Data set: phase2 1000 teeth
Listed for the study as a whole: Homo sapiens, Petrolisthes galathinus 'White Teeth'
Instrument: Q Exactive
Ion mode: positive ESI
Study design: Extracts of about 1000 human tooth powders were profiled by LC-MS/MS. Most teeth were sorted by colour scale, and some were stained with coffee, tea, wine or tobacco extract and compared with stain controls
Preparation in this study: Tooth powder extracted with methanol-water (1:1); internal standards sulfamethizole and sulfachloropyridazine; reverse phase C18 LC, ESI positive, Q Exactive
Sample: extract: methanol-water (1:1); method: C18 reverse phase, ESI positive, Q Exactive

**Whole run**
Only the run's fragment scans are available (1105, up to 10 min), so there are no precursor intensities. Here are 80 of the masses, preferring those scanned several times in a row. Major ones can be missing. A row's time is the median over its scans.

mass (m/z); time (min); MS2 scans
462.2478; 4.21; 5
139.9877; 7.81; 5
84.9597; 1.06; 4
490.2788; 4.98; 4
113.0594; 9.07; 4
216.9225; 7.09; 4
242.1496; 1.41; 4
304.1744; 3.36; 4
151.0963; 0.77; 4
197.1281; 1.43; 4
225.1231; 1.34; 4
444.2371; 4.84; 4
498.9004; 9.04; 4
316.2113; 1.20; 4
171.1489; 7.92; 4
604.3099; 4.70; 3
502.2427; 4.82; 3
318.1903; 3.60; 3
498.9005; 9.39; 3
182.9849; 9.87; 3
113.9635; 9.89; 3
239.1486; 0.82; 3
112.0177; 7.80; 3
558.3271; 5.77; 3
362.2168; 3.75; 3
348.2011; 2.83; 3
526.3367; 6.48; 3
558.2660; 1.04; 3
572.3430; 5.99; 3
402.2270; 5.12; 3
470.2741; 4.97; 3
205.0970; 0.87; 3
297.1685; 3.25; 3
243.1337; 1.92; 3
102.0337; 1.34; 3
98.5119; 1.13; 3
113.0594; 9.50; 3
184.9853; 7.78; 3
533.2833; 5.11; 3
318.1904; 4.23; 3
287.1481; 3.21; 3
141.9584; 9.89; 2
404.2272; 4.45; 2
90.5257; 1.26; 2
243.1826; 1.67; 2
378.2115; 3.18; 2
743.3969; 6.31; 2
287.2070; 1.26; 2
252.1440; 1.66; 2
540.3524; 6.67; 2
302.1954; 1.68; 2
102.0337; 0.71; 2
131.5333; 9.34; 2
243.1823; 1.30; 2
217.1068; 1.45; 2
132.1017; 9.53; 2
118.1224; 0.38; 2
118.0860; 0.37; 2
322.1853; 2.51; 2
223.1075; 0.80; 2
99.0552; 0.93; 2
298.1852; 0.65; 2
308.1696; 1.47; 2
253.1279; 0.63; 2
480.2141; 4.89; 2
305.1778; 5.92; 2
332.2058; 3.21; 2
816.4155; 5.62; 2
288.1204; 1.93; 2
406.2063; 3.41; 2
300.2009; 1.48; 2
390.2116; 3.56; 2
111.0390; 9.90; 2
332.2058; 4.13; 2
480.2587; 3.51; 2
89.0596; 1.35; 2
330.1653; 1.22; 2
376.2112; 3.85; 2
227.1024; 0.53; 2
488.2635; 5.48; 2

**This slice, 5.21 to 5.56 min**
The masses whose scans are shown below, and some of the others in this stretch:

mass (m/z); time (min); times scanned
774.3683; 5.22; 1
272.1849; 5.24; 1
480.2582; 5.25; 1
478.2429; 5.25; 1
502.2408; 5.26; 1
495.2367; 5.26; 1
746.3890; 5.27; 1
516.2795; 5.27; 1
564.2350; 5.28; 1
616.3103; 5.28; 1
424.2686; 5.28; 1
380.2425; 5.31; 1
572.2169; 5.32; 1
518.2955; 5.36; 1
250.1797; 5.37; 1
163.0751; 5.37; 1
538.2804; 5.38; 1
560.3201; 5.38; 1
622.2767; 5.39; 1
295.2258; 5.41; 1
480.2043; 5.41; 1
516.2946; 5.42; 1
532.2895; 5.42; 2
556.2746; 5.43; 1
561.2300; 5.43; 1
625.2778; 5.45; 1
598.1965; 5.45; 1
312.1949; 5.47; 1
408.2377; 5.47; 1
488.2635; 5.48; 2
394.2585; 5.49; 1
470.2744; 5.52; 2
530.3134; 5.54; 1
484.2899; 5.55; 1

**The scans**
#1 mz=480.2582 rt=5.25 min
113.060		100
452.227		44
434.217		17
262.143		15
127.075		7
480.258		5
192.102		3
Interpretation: Ion formula probably C25H38NO8+. (p = 0.86).
Assigned peaks:
  m/z 480.258 C25H38NO8+ (precursor)
  m/z 452.227 C23H34NO8+ (loss of C2H4)
  m/z 434.217 C23H32NO7+ (loss of C2H6O)
  m/z 262.143 C15H20NO3+
  m/z 127.075 C7H11O2+
  m/z 113.060 C6H9O2+

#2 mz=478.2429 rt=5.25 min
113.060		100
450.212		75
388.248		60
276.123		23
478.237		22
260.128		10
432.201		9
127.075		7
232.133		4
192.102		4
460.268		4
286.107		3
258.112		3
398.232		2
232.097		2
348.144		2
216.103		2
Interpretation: Composition C25H36NO8+; not identified further. (p = 0.91).
Assigned peaks:
  m/z 450.212 C23H32NO8+ (loss of C2H4)
  m/z 432.201 C23H30NO7+ (loss of C2H6O)
  m/z 388.248 C23H34NO4+ (loss of C2H2O4)
  m/z 276.123 C15H18NO4+
  m/z 260.128 C15H18NO3+
  m/z 127.075 C7H11O2+
  m/z 113.060 C6H9O2+

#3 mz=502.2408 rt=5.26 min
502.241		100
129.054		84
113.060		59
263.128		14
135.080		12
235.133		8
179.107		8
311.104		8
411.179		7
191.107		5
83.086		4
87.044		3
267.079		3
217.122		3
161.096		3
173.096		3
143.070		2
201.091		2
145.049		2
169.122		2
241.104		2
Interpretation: Ion formula probably C25H37NNaO8+. This ion alone may not settle the call. (p = 0.84).
Assigned peaks:
  m/z 502.241 C25H37NNaO8+ (precursor)
  m/z 263.128 C15H19O4+
  m/z 235.133 C14H19O3+
  m/z 191.107 C12H15O2+
  m/z 179.107 C11H15O2+
  m/z 135.080 C9H11O+
  m/z 129.054 C6H9O3+
  m/z 113.060 C6H9O2+
  m/z 87.044 C4H7O2+
  m/z 83.086 C6H11+

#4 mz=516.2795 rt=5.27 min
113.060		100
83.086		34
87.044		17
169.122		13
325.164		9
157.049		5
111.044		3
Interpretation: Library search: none. Formula candidates: C25H42NO10+, score 0.86. Top candidate: [M+NH4]+ of C25H38O10. If C25H42NO10+: assigned product ions: 325.164 C17H25O6+, 169.122 C10H17O2+, 157.049 C7H9O4+, 113.060 C6H9O2+, 87.044 C4H7O2+, 83.086 C6H11+.

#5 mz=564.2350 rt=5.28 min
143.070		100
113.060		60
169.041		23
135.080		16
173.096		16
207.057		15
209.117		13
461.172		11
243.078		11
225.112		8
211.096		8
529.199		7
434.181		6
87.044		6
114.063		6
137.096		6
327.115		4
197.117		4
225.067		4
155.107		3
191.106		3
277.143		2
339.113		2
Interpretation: Ion formula probably C29H39ClNO8+. (p = 0.60).
Assigned peaks:
  m/z 529.199 C29H34ClO7+ (loss of H2O + NH3)
  m/z 461.172 C25H30ClO6+ (loss of C4H9NO2)
  m/z 434.181 C22H28NO8+ (loss of C7H11Cl)
  m/z 327.115 C20H20ClO2+
  m/z 243.078 C12H16ClO3+
  m/z 225.112 C12H17O4+
  m/z 211.096 C11H15O4+
  m/z 209.117 C12H17O3+
  m/z 207.057 C12H12ClO+
  m/z 173.096 C12H13O+
  m/z 169.041 C9H10ClO+
  m/z 143.070 C7H11O3+
  m/z 137.096 C9H13O+
  m/z 135.080 C9H11O+
  m/z 113.060 C6H9O2+
  m/z 87.044 C4H7O2+

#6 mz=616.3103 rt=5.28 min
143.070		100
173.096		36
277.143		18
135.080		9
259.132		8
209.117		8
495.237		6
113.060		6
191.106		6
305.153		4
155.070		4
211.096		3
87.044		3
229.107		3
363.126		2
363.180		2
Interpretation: Ion C33H46NO10+, likely [M+NH4]+ of C33H42O10; structure open. (p = 0.95). Likely class: Benzene and substituted derivatives.
Assigned peaks:
  m/z 495.237 C29H35O7+ (loss of C4H11NO3)
  m/z 305.153 C21H21O2+
  m/z 277.143 C16H21O4+
  m/z 259.132 C16H19O3+
  m/z 209.117 C12H17O3+
  m/z 191.106 C12H15O2+
  m/z 173.096 C12H13O+
  m/z 155.070 C8H11O3+
  m/z 143.070 C7H11O3+
  m/z 135.080 C9H11O+
  m/z 113.060 C6H9O2+

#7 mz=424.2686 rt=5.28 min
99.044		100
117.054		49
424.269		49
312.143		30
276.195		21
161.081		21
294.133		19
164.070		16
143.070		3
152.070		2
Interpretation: Composition C23H38NO6+; not identified further. (p = 0.94). Likely class: Benzene and substituted derivatives.
Assigned peaks:
  m/z 424.269 C23H38NO6+ (precursor)
  m/z 312.143 C15H22NO6+ (loss of C8H16)
  m/z 294.133 C15H20NO5+ (loss of C8H18O)
  m/z 276.195 C17H26NO2+ (loss of C6H12O4)
  m/z 164.070 C9H10NO2+
  m/z 161.081 C7H13O4+
  m/z 117.054 C5H9O3+
  m/z 99.044 C5H7O2+

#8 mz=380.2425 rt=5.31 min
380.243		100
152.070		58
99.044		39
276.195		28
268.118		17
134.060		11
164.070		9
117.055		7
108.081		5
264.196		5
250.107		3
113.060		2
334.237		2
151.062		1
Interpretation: Ion C21H34NO5+, likely [M+H]+ of C21H33NO5; structure open. (p = 0.99).
Assigned peaks:
  m/z 380.243 C21H34NO5+ (precursor)
  m/z 276.195 C17H26NO2+ (loss of C4H8O3)
  m/z 268.118 C13H18NO5+ (loss of C8H16)
  m/z 264.196 C16H26NO2+ (loss of C5H8O3)
  m/z 250.107 C13H16NO4+ (loss of C8H18O)
  m/z 164.070 C9H10NO2+
  m/z 152.070 C8H10NO2+
  m/z 134.060 C8H8NO+
  m/z 117.055 C5H9O3+
  m/z 108.081 C7H10N+
  m/z 99.044 C5H7O2+

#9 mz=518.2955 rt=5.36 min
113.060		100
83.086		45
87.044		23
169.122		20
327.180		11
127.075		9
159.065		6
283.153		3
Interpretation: Ion formula probably C25H44NO10+. (p = 0.70).
Assigned peaks:
  m/z 327.180 C17H27O6+ (loss of C8H17NO4)
  m/z 169.122 C10H17O2+
  m/z 159.065 C7H11O4+
  m/z 127.075 C7H11O2+
  m/z 113.060 C6H9O2+
  m/z 87.044 C4H7O2+
  m/z 83.086 C6H11+

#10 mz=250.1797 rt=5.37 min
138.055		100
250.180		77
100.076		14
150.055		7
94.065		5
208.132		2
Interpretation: Ion C15H24NO2+, likely [M+H]+ of C15H23NO2; structure open. (p = 0.96). Likely class: Benzene and substituted derivatives.
Assigned peaks:
  m/z 250.180 C15H24NO2+ (precursor)
  m/z 150.055 C8H8NO2+ (loss of C7H16)
  m/z 138.055 C7H8NO2+ (loss of C8H16)
  m/z 100.076 C5H10NO+ (loss of C10H14O)
  m/z 94.065 C6H8N+ (loss of C9H16O2)

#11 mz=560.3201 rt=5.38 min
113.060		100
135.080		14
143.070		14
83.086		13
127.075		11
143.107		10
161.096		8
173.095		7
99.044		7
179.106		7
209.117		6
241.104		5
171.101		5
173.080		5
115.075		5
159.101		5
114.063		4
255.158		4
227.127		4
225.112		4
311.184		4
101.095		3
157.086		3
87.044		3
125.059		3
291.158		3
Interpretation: Ion formula probably C31H46NO8+. (p = 0.58).
Assigned peaks:
  m/z 209.117 C12H17O3+
  m/z 179.106 C11H15O2+
  m/z 173.095 C12H13O+
  m/z 173.080 C8H13O4+
  m/z 171.101 C9H15O3+
  m/z 161.096 C11H13O+
  m/z 159.101 C8H15O3+
  m/z 143.107 C8H15O2+
  m/z 143.070 C7H11O3+
  m/z 135.080 C9H11O+
  m/z 127.075 C7H11O2+
  m/z 115.075 C6H11O2+
  m/z 113.060 C6H9O2+
  m/z 99.044 C5H7O2+
  m/z 83.086 C6H11+

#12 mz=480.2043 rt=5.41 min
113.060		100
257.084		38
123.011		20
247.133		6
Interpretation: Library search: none. Formula candidates: C24H34NO7S+, score 0.82. If C24H34NO7S+: peaks explained: 257.084 C12H17O4S+, 247.133 C15H19O3+, 123.011 C3H7O3S+, 113.060 C6H9O2+.

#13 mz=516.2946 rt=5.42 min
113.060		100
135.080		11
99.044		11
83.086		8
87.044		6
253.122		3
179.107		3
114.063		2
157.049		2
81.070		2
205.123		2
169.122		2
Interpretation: Ion formula probably C29H42NO7+. (p = 0.78).
Assigned peaks:
  m/z 135.080 C9H11O+
  m/z 113.060 C6H9O2+
  m/z 99.044 C5H7O2+
  m/z 87.044 C4H7O2+
  m/z 83.086 C6H11+

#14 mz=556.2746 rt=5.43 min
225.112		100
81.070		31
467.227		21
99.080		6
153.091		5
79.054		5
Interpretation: Ion C27H42NO11+, likely [M+NH4]+ of C27H38O11; structure open. (p = 0.85). Likely class: Carboxylic acids and derivatives.
Assigned peaks:
  m/z 467.227 C24H35O9+ (loss of C3H7NO2)
  m/z 225.112 C12H17O4+
  m/z 153.091 C9H13O2+
  m/z 99.080 C6H11O+
  m/z 81.070 C6H9+
  m/z 79.054 C6H7+
Chance of each structure for C27H38O11 [M+NH4]+:
  C=CC(=O)OCC(CC)(COCCC(=O)OCC(CC)(COC(=O)C=C)COC(=O)C=C)COC(=O)C=C: 0.46
  C=CC(=O)OCCC(=O)OCC(CC)(COCC(CC)(COC(=O)C=C)COC(=O)C=C)COC(=O)C=C (in silico): 0.04
  none of these: 0.50

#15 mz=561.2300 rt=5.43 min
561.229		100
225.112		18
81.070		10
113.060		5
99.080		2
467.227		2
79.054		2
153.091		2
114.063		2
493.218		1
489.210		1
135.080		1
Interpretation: Appears at about the same time as scan 14, and together they fit one molecule, C27H38O11, as [M+NH4]+ there and [M+Na]+ here. The ion is then C27H38NaO11+.
Assigned peaks:
  m/z 561.229 C27H38NaO11+ (precursor)
  m/z 467.227 C24H35O9+ (loss of C3H3NaO2)
  m/z 225.112 C12H17O4+
  m/z 153.091 C9H13O2+
  m/z 113.060 C6H9O2+
  m/z 99.080 C6H11O+
  m/z 81.070 C6H9+
  m/z 79.054 C6H7+

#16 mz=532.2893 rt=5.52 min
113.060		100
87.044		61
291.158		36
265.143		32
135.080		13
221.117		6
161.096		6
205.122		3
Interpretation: Ion C29H42NO8+, likely [M+NH4]+ of C29H38O8; structure open. (p = 0.99).
Assigned peaks:
  m/z 291.158 C17H23O4+
  m/z 265.143 C15H21O4+
  m/z 221.117 C13H17O3+
  m/z 161.096 C11H13O+
  m/z 135.080 C9H11O+
  m/z 113.060 C6H9O2+
  m/z 87.044 C4H7O2+
Chance of each structure for C29H38O8 [M+NH4]+:
  C=C(C)C(=O)OCCOCCOc1ccc(C(C)(C)c2ccc(OCCOCCOC(C)=O)cc2)cc1 (in silico): 0.22
  none of these: 0.78

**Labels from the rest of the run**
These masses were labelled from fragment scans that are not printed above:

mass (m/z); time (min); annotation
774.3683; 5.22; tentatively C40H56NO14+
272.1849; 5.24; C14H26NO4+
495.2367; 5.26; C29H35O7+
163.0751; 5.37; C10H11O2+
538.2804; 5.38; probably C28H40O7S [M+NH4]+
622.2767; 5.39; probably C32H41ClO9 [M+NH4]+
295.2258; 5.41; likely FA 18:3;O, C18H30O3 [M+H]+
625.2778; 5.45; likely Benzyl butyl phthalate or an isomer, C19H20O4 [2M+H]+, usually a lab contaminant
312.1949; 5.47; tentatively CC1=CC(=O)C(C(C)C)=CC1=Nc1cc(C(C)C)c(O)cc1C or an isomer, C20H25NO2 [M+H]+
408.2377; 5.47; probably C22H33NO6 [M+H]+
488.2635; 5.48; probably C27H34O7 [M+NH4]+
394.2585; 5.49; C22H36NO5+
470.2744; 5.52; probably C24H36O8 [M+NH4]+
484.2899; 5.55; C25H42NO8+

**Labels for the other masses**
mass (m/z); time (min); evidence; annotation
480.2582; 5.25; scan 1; tentatively C25H38NO8+
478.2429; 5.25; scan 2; C25H36NO8+
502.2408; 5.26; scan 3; tentatively C25H37NNaO8+
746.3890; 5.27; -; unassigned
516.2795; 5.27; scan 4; unassigned
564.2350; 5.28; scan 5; tentatively C29H39ClNO8+
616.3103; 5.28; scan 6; probably C33H42O10 [M+NH4]+
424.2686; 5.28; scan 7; C23H38NO6+
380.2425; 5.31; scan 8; probably C21H33NO5 [M+H]+
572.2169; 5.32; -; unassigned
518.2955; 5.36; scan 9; tentatively C25H44NO10+
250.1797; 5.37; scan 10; probably C15H23NO2 [M+H]+
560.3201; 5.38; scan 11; tentatively C31H46NO8+
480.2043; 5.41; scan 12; unassigned
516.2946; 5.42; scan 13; tentatively C29H42NO7+
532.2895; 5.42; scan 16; probably C29H38O8 [M+NH4]+
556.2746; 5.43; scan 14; probably C27H38O11 [M+NH4]+
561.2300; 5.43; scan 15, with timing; probably [M+Na]+ of the molecule that gives 556.2746 (C27H38O11)
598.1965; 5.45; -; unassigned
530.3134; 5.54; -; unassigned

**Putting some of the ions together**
- At 5.43 min, 2 masses probably come from one molecule, C27H38O11: 556.2746 [M+NH4]+ and 561.2300 [M+Na]+.